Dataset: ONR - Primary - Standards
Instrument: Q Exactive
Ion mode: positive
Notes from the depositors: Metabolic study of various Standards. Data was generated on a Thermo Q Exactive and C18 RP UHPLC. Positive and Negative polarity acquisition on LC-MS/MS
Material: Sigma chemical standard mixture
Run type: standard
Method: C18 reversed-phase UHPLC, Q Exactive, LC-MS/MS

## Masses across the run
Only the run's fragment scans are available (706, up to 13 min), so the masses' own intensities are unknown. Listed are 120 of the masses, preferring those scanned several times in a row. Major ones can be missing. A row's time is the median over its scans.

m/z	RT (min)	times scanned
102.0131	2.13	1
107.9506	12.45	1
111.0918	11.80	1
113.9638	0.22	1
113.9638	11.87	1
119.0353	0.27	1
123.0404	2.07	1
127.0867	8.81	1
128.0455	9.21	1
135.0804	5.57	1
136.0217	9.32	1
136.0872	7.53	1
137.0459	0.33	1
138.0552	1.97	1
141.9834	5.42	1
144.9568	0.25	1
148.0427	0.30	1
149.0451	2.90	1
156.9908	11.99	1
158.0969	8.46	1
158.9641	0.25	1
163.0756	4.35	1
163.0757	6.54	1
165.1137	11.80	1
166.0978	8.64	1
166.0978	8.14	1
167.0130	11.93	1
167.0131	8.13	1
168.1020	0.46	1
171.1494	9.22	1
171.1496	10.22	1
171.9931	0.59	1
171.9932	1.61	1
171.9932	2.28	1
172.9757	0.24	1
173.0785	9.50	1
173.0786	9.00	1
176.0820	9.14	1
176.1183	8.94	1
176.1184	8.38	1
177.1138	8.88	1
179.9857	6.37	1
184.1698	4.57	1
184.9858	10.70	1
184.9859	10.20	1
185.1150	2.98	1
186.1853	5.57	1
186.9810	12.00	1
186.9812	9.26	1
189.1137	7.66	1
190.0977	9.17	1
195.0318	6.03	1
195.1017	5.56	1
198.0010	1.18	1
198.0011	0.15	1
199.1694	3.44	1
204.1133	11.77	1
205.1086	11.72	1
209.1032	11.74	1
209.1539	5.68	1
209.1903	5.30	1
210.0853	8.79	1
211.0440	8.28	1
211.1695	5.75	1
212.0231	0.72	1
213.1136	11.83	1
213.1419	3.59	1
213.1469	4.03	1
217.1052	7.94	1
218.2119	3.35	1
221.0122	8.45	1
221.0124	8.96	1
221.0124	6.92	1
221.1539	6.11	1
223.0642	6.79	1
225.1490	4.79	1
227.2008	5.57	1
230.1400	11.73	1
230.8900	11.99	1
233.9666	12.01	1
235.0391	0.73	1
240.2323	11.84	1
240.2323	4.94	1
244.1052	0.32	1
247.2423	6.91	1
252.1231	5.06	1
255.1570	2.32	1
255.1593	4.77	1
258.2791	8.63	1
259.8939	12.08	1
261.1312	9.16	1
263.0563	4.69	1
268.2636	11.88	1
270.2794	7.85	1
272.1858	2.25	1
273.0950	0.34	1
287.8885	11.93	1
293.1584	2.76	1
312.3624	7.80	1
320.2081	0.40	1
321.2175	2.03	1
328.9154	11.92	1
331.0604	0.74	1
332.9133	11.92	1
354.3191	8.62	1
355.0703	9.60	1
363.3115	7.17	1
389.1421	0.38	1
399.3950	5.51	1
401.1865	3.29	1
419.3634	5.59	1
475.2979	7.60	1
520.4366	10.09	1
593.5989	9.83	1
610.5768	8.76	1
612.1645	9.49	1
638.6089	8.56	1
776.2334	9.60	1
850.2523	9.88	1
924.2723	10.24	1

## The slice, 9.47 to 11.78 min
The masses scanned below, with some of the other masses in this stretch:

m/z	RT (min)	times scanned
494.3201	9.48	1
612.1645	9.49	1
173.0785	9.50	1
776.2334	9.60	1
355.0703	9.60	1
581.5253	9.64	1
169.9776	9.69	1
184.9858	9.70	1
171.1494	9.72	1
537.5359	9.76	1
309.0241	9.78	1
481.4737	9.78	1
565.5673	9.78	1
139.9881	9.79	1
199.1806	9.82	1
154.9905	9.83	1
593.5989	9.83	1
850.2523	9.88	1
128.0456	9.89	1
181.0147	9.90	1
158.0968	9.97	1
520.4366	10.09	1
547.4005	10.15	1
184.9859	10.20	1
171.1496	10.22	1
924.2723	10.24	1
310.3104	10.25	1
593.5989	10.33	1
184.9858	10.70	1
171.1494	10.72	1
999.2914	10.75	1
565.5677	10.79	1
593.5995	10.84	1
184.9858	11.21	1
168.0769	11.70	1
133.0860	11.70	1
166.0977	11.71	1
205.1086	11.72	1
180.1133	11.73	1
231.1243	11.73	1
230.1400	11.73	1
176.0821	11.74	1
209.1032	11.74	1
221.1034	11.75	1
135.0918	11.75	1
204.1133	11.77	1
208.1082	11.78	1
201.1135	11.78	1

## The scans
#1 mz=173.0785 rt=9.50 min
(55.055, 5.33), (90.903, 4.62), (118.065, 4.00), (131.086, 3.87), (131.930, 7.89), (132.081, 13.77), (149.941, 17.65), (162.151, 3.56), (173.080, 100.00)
Likely inorganic or metal-containing ion.

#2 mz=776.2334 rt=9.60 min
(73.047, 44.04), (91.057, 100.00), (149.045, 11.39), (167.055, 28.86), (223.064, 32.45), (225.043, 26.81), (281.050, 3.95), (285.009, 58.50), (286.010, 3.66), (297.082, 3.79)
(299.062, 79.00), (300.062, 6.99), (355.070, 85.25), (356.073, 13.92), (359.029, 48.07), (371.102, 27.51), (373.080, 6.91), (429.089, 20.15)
Likely siloxane background ion.

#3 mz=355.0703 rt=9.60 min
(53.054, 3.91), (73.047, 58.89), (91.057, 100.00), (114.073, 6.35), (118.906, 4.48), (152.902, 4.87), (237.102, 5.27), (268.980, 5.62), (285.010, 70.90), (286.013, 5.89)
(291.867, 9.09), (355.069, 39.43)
Likely siloxane background ion.

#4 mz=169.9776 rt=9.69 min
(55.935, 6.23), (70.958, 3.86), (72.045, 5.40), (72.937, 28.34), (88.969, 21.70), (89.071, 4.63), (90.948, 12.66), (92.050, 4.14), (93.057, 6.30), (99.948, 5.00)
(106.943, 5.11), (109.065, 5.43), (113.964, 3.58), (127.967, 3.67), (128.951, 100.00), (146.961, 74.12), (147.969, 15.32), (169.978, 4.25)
Likely inorganic or metal-containing ion.

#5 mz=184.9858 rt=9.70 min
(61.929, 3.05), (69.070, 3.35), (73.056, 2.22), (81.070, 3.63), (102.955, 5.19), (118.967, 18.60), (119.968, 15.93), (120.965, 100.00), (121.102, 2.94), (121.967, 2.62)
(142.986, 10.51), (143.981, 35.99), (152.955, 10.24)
Likely inorganic or metal-containing ion.

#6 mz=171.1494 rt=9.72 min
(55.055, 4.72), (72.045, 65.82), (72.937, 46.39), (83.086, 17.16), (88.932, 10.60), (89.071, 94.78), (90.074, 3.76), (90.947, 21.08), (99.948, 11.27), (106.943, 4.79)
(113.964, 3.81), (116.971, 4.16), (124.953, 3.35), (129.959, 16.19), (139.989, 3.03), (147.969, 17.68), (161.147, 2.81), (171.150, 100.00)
Tentatively 3-Cyclohexyl-1,1-dimethylurea, CN(C)C(=O)NC1CCCCC1 (C9H18N2O, [M+H]+).
Peak assignments:
- m/z 55.055 C4H7+ (loss of C5H12N2O)
- m/z 72.045 C3H6NO+ (loss of C6H13N)
- m/z 83.086 C6H11+ (loss of C3H8N2O)
- m/z 89.071 C3H9N2O+ (loss of C6H10)
- m/z 171.150 precursor
Structure candidates for C9H18N2O [M+H]+, most likely first:
- 3-Cyclohexyl-1,1-dimethylurea, CN(C)C(=O)NC1CCCCC1 (0.57)
- something else (0.43)

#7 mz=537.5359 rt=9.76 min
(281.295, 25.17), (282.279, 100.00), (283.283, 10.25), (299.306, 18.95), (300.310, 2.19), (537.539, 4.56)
[M+H]+ of C34H68N2O2; a weak lead is N-[2-(hexadecanoylamino)ethyl]hexadecanamide, CCCCCCCCCCCCCCCC(=O)NCCNC(=O)CCCCCCCCCCCCCCC or something close to it.
Peak assignments:
- m/z 281.295 C18H37N2+
- m/z 282.279 C18H36NO+
- m/z 299.306 C18H39N2O+
- m/z 537.539 precursor

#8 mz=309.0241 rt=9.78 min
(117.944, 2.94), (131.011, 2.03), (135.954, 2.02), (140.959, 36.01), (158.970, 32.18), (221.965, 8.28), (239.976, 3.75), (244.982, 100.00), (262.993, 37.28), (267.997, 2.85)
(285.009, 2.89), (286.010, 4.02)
Likely inorganic or metal-containing ion.

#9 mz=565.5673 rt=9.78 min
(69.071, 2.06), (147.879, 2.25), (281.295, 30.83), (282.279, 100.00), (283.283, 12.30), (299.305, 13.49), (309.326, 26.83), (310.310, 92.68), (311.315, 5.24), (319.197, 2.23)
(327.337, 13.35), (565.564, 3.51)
Likely N-[2-(hexadecanoylamino)ethyl]octadecanamide, CCCCCCCCCCCCCCCCCC(=O)NCCNC(=O)CCCCCCCCCCCCCCC or a close isomer (C36H72N2O2, [M+H]+).
Peak assignments:
- m/z 281.295 C18H37N2+
- m/z 282.279 C18H36NO+
- m/z 299.305 C18H39N2O+
- m/z 309.326 C20H41N2+
- m/z 310.310 C20H40NO+
- m/z 327.337 C20H43N2O+
- m/z 565.564 precursor

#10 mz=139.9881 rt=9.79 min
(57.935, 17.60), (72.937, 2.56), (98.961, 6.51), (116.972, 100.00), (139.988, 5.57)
Likely inorganic or metal-containing ion.

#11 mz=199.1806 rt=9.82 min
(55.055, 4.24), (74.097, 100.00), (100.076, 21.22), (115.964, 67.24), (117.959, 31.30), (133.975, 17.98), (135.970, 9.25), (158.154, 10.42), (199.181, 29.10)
Ion C11H23N2O+, likely [M+H]+ of C11H22N2O; structure open.
Peak assignments:
- m/z 55.055 C4H7+ (loss of C7H16N2O)
- m/z 74.097 C4H12N+ (loss of C7H11NO)
- m/z 100.076 C5H10NO+ (loss of C6H13N)
- m/z 158.154 C9H20NO+ (loss of C2H3N)
- m/z 199.181 precursor
Structure candidates for C11H22N2O [M+H]+, most likely first:
- 3-cyclohexyl-1,1-diethylurea, CCN(CC)C(=O)NC1CCCCC1 (0.30)
- something else (0.70)

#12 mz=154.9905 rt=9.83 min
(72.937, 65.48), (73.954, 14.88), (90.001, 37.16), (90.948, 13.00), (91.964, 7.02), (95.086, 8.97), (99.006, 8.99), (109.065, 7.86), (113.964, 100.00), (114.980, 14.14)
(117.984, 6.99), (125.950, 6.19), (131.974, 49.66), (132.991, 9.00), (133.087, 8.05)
Likely inorganic or metal-containing ion.

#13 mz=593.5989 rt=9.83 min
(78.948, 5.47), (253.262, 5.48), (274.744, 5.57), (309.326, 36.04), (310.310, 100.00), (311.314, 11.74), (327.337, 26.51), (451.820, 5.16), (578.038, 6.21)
Likely CCCCCCCCCCCCCCCCCC(=O)NCCNC(=O)CCCCCCCCCCCCCCCCC or a close isomer (C38H76N2O2, [M+H]+). Likely class: Fatty Acyls.
Peak assignments:
- m/z 309.326 C20H41N2+
- m/z 310.310 C20H40NO+
- m/z 327.337 C20H43N2O+

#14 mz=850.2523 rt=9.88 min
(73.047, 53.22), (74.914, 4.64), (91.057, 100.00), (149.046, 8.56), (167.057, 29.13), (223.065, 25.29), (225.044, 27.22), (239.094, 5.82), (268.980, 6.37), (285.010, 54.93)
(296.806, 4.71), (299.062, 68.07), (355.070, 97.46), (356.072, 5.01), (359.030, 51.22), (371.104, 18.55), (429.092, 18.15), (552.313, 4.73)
Likely siloxane background ion.

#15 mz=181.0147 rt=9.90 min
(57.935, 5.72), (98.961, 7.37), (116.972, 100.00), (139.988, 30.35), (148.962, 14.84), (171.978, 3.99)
Likely inorganic or metal-containing ion.

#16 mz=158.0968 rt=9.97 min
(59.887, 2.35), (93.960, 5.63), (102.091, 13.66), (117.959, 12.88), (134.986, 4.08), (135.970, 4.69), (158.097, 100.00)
Likely inorganic or metal-containing ion. A better scan would help confirm this.

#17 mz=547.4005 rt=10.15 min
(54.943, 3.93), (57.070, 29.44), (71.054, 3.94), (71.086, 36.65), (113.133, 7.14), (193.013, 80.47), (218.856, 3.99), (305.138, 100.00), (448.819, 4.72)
Ion C33H55O6+, likely [M+H]+ of C33H54O6; structure open.
Peak assignments:
- m/z 57.070 C4H9+
- m/z 71.086 C5H11+
- m/z 113.133 C8H17+
- m/z 193.013 C9H5O5+
- m/z 305.138 C17H21O5+

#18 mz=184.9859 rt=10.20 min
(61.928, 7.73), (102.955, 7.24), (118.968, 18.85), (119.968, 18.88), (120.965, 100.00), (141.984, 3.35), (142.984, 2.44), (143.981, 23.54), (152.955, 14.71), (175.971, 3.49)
Likely inorganic or metal-containing ion.

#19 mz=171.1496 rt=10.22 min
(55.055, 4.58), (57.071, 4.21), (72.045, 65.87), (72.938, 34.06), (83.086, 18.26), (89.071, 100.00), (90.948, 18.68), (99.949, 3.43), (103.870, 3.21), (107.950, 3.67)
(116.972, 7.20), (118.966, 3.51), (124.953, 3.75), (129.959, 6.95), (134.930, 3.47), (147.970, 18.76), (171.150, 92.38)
Tentatively 3-Cyclohexyl-1,1-dimethylurea, CN(C)C(=O)NC1CCCCC1 (C9H18N2O, [M+H]+).
Peak assignments:
- m/z 55.055 C4H7+ (loss of C5H12N2O)
- m/z 57.071 C4H9+ (loss of C5H10N2O)
- m/z 72.045 C3H6NO+ (loss of C6H13N)
- m/z 83.086 C6H11+ (loss of C3H8N2O)
- m/z 89.071 C3H9N2O+ (loss of C6H10)
- m/z 171.150 precursor
Structure candidates for C9H18N2O [M+H]+, most likely first:
- 3-Cyclohexyl-1,1-dimethylurea, CN(C)C(=O)NC1CCCCC1 (0.58)
- something else (0.42)

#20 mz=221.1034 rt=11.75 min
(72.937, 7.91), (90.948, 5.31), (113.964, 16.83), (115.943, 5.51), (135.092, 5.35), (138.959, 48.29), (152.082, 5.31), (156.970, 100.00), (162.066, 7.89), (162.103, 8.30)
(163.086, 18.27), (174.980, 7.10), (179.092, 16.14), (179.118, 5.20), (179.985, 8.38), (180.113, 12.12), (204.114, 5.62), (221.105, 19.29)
Losses from the precursor: C2H2O to 179.092.

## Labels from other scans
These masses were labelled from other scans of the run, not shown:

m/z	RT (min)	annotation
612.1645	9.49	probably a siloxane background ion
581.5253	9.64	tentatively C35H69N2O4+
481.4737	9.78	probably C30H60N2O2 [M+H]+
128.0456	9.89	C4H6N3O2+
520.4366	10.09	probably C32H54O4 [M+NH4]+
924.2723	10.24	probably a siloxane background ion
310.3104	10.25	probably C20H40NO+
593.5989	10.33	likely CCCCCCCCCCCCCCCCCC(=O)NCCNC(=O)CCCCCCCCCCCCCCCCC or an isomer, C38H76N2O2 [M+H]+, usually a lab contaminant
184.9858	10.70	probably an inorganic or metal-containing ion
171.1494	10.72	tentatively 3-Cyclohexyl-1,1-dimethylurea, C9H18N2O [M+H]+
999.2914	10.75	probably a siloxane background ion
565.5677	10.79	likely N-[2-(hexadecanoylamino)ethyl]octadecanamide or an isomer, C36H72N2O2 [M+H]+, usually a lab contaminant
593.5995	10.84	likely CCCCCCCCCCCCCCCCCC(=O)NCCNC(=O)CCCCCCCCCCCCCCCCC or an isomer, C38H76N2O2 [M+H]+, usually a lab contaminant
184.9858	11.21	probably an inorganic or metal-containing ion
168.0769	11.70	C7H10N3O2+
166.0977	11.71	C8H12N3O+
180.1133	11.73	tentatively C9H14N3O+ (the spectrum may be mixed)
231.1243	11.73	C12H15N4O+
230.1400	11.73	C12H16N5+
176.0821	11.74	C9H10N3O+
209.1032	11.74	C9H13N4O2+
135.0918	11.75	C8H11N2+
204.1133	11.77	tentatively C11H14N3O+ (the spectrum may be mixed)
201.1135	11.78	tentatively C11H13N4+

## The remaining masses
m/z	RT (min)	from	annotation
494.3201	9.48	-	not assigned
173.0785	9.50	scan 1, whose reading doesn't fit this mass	not assigned
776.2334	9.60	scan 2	probably a siloxane background ion
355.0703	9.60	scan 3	probably a siloxane background ion
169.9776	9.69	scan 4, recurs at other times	probably an inorganic or metal-containing ion (perhaps background, or a peak's tail)
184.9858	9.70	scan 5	probably an inorganic or metal-containing ion
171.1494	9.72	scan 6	tentatively 3-Cyclohexyl-1,1-dimethylurea, C9H18N2O [M+H]+
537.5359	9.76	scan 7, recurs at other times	tentatively N-[2-(hexadecanoylamino)ethyl]hexadecanamide or an isomer, C34H68N2O2 [M+H]+, usually a lab contaminant (perhaps background, or a peak's tail)
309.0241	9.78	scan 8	probably an inorganic or metal-containing ion
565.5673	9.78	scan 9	likely N-[2-(hexadecanoylamino)ethyl]octadecanamide or an isomer, C36H72N2O2 [M+H]+, usually a lab contaminant
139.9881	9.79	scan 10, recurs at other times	probably an inorganic or metal-containing ion (perhaps background, or a peak's tail)
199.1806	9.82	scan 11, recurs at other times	probably C11H22N2O [M+H]+ (perhaps background, or a peak's tail)
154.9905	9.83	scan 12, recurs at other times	probably an inorganic or metal-containing ion (perhaps background, or a peak's tail)
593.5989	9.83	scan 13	likely CCCCCCCCCCCCCCCCCC(=O)NCCNC(=O)CCCCCCCCCCCCCCCCC or an isomer, C38H76N2O2 [M+H]+, usually a lab contaminant
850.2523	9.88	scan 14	probably a siloxane background ion
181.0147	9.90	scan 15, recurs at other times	probably an inorganic or metal-containing ion (perhaps background, or a peak's tail)
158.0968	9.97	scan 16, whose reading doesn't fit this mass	not assigned
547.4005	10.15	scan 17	probably C33H54O6 [M+H]+
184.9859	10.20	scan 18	probably an inorganic or metal-containing ion
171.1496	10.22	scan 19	tentatively 3-Cyclohexyl-1,1-dimethylurea, C9H18N2O [M+H]+
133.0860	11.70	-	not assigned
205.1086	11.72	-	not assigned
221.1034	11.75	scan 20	not assigned
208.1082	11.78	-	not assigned